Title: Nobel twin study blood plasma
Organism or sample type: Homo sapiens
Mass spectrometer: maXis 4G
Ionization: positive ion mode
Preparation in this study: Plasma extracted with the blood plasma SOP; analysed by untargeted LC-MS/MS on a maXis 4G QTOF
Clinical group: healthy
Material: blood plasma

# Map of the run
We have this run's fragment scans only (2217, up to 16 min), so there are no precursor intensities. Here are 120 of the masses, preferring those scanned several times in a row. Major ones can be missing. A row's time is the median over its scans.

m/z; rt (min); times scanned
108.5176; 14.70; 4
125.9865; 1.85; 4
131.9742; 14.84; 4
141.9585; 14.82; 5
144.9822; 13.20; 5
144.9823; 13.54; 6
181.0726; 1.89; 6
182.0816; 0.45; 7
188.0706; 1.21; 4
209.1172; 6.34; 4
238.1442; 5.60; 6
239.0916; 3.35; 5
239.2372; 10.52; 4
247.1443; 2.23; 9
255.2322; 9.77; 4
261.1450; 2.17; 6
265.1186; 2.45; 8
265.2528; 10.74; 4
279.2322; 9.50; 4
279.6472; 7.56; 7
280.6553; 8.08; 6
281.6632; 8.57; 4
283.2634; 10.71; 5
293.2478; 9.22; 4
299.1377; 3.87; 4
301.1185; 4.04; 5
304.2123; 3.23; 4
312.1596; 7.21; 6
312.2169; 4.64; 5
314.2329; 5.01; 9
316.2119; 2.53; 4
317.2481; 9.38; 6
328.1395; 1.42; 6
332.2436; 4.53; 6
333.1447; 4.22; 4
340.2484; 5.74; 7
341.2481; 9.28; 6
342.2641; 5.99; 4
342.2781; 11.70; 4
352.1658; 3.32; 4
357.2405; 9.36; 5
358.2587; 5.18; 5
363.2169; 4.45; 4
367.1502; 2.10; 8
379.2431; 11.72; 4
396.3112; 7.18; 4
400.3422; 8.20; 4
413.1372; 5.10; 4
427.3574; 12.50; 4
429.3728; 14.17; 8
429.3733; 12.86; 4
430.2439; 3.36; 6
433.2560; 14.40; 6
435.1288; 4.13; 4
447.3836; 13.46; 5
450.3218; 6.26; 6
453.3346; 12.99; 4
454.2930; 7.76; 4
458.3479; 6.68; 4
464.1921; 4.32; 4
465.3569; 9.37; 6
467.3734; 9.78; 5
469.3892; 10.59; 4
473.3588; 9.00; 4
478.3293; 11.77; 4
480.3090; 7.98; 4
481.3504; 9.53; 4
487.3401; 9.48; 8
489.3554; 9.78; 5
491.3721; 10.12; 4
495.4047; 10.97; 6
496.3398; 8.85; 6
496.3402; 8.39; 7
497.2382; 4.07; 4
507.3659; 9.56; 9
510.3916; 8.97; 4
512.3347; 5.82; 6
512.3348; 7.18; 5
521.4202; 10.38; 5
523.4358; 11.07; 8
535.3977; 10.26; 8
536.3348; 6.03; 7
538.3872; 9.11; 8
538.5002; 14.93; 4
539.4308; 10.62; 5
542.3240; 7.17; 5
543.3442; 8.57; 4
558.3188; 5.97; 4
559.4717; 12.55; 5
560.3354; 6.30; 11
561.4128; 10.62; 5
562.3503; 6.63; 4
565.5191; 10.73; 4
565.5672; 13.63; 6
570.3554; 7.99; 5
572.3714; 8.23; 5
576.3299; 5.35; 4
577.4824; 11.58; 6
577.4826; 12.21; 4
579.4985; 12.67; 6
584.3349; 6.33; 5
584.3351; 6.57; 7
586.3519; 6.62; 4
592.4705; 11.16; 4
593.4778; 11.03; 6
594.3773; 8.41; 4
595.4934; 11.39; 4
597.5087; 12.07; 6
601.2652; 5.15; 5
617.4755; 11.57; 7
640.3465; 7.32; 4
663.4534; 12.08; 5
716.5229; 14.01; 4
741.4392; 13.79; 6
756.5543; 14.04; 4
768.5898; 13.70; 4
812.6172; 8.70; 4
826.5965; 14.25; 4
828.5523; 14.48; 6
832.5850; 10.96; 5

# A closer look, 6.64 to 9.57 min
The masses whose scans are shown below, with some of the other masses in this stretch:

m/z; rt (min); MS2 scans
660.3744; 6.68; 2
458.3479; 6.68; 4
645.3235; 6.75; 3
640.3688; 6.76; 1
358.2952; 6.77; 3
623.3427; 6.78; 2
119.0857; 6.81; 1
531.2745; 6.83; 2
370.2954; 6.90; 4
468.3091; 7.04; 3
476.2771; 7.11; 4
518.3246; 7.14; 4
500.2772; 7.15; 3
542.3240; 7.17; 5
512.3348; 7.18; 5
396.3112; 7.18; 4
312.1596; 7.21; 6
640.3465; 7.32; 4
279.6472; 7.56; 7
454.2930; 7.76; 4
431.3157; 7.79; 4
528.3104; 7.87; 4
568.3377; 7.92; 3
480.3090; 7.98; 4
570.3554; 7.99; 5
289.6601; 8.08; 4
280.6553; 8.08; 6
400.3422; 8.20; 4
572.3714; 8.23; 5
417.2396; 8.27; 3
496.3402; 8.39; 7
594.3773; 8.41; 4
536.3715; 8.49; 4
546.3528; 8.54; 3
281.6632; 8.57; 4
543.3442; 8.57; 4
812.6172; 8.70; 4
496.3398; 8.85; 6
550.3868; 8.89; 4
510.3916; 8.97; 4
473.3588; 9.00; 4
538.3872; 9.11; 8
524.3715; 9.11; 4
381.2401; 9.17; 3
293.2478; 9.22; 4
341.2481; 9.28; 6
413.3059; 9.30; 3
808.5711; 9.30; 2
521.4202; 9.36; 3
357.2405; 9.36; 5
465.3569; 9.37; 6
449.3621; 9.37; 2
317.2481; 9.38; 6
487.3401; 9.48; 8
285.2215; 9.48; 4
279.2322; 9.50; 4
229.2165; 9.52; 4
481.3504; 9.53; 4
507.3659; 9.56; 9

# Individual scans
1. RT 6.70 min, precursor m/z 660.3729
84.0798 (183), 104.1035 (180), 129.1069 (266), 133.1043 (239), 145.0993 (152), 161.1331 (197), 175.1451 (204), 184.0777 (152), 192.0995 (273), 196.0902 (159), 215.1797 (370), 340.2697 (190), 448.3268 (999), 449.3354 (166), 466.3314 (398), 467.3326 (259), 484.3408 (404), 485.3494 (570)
Ion formula C36H54NO10+; adduct and structure open. A better scan would help confirm this.

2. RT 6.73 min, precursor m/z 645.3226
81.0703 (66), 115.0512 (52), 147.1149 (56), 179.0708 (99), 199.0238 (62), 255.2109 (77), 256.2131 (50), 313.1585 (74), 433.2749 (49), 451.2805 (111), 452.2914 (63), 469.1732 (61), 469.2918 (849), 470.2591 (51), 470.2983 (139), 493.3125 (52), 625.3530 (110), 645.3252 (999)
Tentative composition C33H50NaO11+. Estimated probability 0.55.
Assigned peaks:
  81.0703: C6H9+
  179.0708: C10H11O3+
  199.0238: C8H7O6+
  255.2109: C19H27+
  313.1585: C23H21O+
  451.2805: C27H40NaO4+
  469.1732: C22H29O11+
  469.2918: C27H42NaO5+
  470.2983: C27H43NaO5+•
  493.3125: C26H46NaO7+
  645.3252: C33H50NaO11+ (precursor)

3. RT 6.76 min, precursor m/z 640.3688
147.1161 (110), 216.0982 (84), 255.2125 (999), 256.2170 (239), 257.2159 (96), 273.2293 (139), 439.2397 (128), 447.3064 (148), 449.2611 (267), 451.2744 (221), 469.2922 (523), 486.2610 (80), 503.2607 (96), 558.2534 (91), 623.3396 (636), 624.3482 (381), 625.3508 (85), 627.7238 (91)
Tentative composition C33H54NO11+. This ion alone may not settle the call.

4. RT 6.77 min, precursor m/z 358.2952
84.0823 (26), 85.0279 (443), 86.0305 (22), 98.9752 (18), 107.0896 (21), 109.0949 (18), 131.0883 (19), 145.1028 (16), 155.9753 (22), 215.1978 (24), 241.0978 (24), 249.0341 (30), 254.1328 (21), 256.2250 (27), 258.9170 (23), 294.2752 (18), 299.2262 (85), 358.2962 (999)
Tentative composition C20H40NO4+. Estimated probability 0.53.
Assigned peaks:
  85.0279: C4H5O2+
  358.2962: C20H40NO4+ (precursor)

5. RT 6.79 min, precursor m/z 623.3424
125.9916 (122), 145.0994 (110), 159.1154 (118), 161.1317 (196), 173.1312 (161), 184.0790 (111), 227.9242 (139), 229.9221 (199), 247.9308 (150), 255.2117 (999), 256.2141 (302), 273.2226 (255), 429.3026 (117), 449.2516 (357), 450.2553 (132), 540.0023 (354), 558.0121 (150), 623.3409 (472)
Ion formula C33H51O11+; adduct and structure open.

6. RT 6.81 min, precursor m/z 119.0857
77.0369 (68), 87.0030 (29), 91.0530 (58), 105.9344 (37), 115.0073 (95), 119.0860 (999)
Tentative composition C9H11+.

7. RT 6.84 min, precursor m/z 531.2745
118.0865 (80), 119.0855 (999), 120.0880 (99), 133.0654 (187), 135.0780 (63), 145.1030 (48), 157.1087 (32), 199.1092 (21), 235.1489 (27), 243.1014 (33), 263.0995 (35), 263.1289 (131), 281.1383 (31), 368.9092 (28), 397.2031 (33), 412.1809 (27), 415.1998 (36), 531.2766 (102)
Small ions: 119.0855 C9H11+, 118.0865 C5H12NO2+.

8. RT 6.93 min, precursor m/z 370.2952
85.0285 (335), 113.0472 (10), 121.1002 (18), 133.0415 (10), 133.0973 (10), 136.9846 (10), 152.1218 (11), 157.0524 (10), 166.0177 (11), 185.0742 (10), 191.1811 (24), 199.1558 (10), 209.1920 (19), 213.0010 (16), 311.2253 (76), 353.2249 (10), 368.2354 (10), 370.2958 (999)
Ion formula C21H40NO4+; adduct and structure open. A better scan would help confirm this. Estimated probability 0.97.
Assigned peaks:
  85.0285: C4H5O2+
  370.2958: C21H40NO4+ (precursor)

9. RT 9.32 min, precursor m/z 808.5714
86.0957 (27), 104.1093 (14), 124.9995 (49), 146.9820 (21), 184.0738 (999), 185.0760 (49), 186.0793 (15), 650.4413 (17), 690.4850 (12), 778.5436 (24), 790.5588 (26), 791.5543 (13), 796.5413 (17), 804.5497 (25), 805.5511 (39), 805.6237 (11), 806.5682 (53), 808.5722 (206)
Ion C42H83NO11P+, likely [M+H]+ of C42H82NO11P; structure open. Estimated probability 0.86.
Assigned peaks:
  124.9995: C2H6O4P+
  184.0738: C5H15NO4P+

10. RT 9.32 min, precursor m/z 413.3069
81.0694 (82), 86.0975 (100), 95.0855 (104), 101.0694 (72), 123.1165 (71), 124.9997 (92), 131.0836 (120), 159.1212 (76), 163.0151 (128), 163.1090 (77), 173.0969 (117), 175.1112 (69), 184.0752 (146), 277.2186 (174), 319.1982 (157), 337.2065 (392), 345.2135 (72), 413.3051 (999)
Small ions: 123.1165 C9H15+, 95.0855 C7H11+, 81.0694 C6H9+.

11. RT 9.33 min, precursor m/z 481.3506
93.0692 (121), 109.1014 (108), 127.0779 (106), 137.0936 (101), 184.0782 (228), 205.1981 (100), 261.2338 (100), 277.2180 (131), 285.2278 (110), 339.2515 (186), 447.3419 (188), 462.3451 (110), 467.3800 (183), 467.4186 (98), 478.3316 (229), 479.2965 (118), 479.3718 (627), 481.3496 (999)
Small ions: 109.1014 C8H13+, 93.0692 C7H9+.

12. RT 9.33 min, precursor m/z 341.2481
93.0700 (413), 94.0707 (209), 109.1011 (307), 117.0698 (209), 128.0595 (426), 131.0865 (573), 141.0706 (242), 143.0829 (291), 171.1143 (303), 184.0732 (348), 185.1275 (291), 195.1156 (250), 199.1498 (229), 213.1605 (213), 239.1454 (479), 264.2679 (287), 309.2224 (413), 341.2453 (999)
Losses from the precursor: CH4O to 309.2224. Small ions: 141.0706 C11H9+, 131.0865 C10H11+, 117.0698 C9H9+, 109.1011 C8H13+, 93.0700 C7H9+.

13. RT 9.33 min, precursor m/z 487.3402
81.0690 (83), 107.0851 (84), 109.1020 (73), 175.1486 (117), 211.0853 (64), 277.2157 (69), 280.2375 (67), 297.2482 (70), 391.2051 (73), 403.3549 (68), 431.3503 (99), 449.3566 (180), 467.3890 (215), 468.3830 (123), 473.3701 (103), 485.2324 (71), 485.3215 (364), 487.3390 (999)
Tentative composition C30H47O5+. A better scan would help confirm this.

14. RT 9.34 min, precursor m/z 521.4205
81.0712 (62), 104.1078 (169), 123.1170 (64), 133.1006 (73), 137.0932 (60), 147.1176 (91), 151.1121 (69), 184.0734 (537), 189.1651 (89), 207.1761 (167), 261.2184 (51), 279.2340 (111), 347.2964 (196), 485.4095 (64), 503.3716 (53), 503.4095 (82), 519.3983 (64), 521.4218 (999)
Losses from the precursor: H2O to 503.4095. Small ions: 151.1121 C10H15O+, 147.1176 C11H15+, 133.1006 C10H13+, 123.1170 C9H15+, 104.1078 C5H14NO+.

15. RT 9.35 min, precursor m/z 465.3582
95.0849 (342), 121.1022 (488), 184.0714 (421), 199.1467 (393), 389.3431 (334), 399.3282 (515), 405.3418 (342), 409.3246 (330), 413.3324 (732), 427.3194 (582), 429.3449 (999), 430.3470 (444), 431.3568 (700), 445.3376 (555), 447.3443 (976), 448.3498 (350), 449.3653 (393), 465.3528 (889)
Small ions: 121.1022 C9H13+, 95.0849 C7H11+.

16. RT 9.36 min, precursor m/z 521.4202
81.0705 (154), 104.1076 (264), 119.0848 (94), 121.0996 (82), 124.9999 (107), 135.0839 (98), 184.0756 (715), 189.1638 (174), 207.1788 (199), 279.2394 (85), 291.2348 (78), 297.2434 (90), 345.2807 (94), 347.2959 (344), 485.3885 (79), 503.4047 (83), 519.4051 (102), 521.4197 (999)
Small ions: 119.0848 C9H11+, 104.1076 C5H14NO+, 81.0705 C6H9+.

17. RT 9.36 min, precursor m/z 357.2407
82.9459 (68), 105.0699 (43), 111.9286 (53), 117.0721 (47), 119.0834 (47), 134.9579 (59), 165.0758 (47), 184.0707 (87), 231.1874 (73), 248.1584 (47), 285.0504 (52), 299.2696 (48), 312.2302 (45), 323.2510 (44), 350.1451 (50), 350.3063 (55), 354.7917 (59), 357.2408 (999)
Small ions: 105.0699 C8H9+.

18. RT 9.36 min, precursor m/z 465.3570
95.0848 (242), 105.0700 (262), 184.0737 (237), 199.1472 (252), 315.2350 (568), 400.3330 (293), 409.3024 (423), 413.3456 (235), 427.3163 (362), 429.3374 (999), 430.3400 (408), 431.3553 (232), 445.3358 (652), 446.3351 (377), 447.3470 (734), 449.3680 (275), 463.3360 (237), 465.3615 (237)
Ion formula C28H49O5+; adduct and structure open.

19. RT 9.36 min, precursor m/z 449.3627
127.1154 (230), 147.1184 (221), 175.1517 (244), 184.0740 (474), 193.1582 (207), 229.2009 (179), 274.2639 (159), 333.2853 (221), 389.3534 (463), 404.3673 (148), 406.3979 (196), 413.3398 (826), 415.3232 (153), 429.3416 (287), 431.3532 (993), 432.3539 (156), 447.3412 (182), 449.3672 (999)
Losses from the precursor: H2O to 431.3532.

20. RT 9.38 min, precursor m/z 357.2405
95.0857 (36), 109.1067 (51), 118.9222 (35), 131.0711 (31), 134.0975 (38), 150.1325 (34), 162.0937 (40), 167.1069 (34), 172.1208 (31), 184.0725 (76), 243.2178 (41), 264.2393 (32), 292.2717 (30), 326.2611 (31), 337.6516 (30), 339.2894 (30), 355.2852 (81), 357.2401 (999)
Small ions: 131.0711 C6H11O3+, 95.0857 C7H11+.

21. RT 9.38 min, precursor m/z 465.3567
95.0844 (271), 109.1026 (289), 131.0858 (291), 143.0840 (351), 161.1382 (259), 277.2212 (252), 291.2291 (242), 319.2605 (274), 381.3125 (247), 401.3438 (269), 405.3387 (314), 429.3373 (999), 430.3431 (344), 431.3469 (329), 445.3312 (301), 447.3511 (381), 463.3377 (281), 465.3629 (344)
Ion formula C28H49O5+; adduct and structure open.

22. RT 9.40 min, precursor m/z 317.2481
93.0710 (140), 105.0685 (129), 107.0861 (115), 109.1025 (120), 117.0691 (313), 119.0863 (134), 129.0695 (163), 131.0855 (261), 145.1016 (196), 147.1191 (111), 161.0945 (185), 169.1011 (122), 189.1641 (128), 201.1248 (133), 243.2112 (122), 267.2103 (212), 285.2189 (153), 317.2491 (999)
Ion formula C21H33O2+; adduct and structure open.

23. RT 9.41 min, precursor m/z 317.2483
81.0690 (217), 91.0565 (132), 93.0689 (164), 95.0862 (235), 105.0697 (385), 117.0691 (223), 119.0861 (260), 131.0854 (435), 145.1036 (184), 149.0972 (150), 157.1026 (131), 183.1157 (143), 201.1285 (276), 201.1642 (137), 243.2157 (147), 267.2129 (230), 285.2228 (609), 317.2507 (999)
Losses from the precursor: CH4O to 285.2228. Ranked ion formulas (unconfirmed): C21H33O2+ 0.74. If right, neutral C21H32O2, [M+H]+. If C21H33O2+: fragments: 285.2228 C20H29O+, 201.1642 C15H21+, 201.1285 C14H17O+, 149.0972 C10H13O+, 131.0854 C10H11+, 119.0861 C9H11+, 117.0691 C9H9+, 105.0697 C8H9+, 95.0862 C7H11+, 81.0690 C6H9+.

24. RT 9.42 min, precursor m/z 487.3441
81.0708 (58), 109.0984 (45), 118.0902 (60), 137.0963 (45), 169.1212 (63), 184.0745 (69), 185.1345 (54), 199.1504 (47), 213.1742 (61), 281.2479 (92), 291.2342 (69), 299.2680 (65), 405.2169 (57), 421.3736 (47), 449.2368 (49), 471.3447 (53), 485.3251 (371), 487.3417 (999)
Tentative composition C30H47O5+. A better scan would help confirm this.

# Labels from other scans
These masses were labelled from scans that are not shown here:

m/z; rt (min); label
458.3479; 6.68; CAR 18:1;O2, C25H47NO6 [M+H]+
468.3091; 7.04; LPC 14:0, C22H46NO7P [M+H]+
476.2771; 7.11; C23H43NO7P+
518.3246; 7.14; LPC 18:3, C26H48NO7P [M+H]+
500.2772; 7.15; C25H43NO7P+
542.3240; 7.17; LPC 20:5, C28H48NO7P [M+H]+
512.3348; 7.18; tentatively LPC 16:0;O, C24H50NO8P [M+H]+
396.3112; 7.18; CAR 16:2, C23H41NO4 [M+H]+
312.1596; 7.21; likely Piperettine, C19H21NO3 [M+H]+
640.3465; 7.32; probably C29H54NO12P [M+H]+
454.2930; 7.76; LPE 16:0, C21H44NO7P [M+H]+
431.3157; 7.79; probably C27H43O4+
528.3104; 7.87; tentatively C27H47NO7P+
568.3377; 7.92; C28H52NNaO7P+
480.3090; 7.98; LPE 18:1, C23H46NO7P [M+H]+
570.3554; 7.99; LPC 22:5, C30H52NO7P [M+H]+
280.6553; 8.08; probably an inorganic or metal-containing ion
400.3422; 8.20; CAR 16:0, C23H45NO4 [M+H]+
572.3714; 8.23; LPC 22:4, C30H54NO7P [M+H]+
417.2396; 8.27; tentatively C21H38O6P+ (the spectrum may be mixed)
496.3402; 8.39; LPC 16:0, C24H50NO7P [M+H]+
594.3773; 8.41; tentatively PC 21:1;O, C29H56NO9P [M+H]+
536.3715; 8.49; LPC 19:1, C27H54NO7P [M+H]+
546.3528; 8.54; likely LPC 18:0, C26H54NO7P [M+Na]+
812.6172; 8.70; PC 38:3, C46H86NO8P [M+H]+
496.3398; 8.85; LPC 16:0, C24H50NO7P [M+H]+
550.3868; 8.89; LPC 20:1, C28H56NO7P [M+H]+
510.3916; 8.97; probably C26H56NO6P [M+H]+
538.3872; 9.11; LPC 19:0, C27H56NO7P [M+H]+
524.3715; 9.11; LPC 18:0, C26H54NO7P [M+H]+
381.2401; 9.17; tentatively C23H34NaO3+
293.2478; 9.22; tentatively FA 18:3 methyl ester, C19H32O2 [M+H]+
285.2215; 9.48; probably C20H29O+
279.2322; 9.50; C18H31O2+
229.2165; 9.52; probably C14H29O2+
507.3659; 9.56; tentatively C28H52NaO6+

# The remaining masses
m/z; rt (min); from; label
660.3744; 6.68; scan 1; probably C36H54NO10+
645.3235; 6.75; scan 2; tentatively C33H50NaO11+
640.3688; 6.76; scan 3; tentatively C33H54NO11+
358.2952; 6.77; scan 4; tentatively C20H40NO4+
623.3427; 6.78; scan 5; probably C33H51O11+
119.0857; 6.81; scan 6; tentatively C9H11+
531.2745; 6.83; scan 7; not assigned
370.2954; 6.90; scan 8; probably C21H40NO4+
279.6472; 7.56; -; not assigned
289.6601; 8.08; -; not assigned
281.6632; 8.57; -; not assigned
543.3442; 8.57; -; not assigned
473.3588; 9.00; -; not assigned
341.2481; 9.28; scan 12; not assigned
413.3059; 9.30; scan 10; not assigned
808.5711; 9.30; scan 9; probably C42H82NO11P [M+H]+
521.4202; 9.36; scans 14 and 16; not assigned
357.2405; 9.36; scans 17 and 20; not assigned
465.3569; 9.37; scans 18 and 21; probably C28H49O5+
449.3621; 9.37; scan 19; not assigned
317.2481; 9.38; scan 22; probably C21H33O2+
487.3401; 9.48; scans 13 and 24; tentatively C30H47O5+
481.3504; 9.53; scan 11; not assigned